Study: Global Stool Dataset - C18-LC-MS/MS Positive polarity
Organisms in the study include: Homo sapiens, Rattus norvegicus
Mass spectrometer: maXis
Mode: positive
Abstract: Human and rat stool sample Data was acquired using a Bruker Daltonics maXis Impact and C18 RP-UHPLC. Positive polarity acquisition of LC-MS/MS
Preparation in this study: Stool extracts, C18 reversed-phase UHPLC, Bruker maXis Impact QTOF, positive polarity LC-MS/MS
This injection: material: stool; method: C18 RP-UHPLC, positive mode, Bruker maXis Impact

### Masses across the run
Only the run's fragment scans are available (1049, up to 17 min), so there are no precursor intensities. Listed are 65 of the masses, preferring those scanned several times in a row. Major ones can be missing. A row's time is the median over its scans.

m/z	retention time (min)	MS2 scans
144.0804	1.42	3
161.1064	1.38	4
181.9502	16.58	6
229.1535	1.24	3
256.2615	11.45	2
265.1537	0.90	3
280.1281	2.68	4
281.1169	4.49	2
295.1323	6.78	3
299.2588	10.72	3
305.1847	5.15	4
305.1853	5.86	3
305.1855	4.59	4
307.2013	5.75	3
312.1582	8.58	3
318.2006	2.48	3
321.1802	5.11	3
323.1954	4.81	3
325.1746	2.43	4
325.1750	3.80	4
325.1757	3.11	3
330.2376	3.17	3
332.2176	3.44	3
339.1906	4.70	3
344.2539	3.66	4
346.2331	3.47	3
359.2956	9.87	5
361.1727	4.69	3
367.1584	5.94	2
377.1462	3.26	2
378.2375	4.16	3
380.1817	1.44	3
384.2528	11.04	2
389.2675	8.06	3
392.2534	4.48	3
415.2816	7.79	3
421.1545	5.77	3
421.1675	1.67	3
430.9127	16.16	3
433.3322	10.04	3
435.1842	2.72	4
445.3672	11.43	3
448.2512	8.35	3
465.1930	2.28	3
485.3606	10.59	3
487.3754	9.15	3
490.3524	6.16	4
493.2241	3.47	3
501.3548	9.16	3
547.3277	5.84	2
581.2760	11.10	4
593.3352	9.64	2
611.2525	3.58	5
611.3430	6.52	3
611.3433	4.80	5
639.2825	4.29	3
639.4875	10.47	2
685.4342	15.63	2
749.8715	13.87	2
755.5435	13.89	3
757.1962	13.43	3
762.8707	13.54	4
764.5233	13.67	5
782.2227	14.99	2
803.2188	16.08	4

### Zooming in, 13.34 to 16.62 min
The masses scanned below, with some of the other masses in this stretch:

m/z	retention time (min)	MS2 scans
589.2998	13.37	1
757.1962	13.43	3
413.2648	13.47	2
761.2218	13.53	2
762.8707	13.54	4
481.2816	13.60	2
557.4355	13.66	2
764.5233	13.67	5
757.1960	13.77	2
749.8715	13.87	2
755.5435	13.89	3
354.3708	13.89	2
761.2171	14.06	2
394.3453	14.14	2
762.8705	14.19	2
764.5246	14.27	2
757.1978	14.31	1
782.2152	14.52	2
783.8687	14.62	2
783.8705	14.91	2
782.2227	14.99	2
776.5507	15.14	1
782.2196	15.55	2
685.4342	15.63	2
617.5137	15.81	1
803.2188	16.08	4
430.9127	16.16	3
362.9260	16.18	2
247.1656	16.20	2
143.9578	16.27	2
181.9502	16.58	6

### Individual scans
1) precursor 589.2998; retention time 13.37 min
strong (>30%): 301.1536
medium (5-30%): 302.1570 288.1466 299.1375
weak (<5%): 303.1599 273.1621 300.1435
Ion C33H41N4O6+, likely [M+H]+ of C33H40N4O6; structure open. Confidence 0.78.
Annotated peaks:
- m/z 301.1536 C17H21N2O3+
- m/z 299.1375 C17H19N2O3+
- m/z 288.1466 C16H20N2O3+•
Structure candidates for C33H40N4O6 [M+H]+, most likely first:
- CCC1=C(C)C(=Cc2[nH]c(Cc3[nH]c(C=C4NC(=O)C(CC)=C4C)c(C)c3CCC(=O)O)c(CCC(=O)O)c2C)NC1=O (0.25)
- CCC1=C(C)C(=Cc2[nH]c(Cc3[nH]c(C=C4NC(=O)C(C)=C4CC)c(C)c3CCC(=O)O)c(CCC(=O)O)c2C)NC1=O (0.20)
- CCC1=C(C)C(=O)N=C1Cc1[nH]c(Cc2[nH]c(CC3=NC(=O)C(C)=C3CC)c(C)c2CCC(=O)O)c(CCC(=O)O)c1C (0.06)
- CCC1=C(C)C(=O)NC1=Cc1[nH]c(Cc2[nH]c(CC3=NC(=O)C(C)=C3CC)c(CCC(=O)O)c2C)c(C)c1CCC(=O)O (0.04)
- not listed (0.45)

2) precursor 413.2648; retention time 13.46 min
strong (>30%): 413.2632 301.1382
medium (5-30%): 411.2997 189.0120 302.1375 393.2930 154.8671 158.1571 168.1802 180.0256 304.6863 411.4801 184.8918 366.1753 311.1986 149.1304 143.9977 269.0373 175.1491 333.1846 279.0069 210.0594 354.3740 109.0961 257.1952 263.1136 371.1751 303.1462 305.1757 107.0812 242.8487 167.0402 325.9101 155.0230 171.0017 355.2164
Best ion formula, uncertain: C24H38NaO4+.

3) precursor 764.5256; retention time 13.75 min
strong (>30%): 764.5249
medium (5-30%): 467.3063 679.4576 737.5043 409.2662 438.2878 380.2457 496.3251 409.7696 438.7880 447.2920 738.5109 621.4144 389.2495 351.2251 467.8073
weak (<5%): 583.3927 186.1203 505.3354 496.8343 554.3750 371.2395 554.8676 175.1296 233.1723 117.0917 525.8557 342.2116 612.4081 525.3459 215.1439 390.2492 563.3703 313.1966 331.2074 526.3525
By mass alone: 117.0917 C6H13O2+.

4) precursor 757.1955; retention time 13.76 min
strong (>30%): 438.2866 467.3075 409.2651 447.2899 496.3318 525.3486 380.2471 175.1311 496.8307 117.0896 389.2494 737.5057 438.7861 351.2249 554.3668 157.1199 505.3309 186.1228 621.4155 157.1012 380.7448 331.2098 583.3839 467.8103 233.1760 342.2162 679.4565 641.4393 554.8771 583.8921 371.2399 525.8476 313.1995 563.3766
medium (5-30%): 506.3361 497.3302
By mass alone: 157.1012 C12H13+.

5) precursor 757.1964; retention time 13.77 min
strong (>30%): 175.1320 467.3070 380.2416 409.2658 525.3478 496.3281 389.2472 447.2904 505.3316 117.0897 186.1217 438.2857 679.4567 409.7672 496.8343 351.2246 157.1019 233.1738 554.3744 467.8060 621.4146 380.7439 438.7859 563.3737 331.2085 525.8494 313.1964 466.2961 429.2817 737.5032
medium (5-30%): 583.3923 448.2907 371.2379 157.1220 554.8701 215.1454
By mass alone: 157.1019 C12H13+.

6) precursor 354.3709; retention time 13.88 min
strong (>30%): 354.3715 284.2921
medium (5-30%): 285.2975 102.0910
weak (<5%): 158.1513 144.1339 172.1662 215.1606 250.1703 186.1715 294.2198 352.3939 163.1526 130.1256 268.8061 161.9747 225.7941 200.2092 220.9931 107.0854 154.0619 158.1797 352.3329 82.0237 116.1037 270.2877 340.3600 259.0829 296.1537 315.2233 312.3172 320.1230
Ion formula C23H48NO+; adduct and structure open. A better scan would help confirm this.

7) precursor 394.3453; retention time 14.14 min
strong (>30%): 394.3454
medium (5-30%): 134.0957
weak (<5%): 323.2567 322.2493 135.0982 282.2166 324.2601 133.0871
Ion C28H44N+, likely [M+H]+ of C28H43N; structure open. A better scan would help confirm this. Confidence 0.88.
Annotated peaks:
- m/z 394.3454 C28H44N+ precursor
- m/z 134.0957 C9H12N+

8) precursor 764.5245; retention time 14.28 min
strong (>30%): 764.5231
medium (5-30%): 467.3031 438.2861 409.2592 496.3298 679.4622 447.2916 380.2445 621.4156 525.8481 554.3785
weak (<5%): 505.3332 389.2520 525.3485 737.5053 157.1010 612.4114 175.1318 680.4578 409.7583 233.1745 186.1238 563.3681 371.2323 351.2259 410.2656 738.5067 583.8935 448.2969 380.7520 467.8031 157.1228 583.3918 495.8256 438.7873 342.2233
By mass alone: 157.1228 C9H17O2+, 157.1010 C12H13+.

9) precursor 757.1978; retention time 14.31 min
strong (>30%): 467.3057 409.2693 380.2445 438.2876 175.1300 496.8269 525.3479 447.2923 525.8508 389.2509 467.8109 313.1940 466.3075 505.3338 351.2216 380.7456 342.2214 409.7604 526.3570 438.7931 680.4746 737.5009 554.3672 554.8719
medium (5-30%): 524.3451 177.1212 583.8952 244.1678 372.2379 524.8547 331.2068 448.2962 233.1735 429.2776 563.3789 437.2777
Unknown.

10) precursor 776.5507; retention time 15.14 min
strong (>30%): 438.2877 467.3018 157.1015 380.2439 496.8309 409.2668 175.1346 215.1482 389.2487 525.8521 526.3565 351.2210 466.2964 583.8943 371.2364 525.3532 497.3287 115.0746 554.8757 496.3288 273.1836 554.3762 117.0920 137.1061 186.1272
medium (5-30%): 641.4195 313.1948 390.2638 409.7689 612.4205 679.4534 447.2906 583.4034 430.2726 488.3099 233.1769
By mass alone: 157.1015 C12H13+, 117.0920 C6H13O2+.

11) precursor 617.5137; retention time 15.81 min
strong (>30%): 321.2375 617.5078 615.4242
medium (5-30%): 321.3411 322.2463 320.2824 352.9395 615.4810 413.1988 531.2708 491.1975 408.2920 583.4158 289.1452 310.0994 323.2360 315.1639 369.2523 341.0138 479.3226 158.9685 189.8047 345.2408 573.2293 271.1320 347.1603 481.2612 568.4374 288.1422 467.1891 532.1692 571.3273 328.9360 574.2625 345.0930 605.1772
Best ion formula, uncertain: C37H70NaO5+. A better scan would help confirm this.

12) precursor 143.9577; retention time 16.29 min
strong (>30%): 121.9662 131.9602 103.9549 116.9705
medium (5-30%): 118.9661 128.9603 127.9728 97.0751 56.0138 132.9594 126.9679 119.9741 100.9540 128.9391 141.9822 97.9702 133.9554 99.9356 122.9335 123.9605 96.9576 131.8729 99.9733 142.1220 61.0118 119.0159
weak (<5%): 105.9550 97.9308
Reads as inorganic or metal-containing ion. Confidence 0.80.

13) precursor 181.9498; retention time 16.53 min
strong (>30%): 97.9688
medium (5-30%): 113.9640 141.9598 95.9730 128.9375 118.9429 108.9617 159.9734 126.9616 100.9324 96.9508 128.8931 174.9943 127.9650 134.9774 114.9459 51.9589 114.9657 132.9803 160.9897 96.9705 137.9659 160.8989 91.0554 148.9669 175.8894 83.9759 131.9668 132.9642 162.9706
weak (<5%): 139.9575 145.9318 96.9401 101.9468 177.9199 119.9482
Reads as inorganic or metal-containing ion. A better scan would help confirm this. Confidence 0.77.

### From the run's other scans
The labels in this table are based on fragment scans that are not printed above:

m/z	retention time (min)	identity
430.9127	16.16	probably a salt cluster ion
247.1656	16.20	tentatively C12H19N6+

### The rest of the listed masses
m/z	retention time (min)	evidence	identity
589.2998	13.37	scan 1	probably C33H40N4O6 [M+H]+
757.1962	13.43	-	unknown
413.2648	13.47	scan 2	tentatively C24H38NaO4+
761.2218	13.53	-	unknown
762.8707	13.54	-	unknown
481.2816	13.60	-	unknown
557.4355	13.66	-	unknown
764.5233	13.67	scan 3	unknown
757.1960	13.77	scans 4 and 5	unknown
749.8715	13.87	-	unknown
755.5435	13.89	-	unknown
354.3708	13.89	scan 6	probably C23H48NO+
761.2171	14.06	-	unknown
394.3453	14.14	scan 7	probably C28H43N [M+H]+
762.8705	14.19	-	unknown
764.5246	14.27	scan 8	unknown
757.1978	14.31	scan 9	unknown
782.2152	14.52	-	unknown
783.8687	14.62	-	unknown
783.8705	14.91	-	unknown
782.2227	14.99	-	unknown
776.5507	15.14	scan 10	unknown
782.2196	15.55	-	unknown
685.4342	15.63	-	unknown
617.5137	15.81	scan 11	tentatively C37H70NaO5+
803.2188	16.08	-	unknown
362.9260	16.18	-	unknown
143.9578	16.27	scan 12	probably an inorganic or metal-containing ion
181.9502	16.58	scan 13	probably an inorganic or metal-containing ion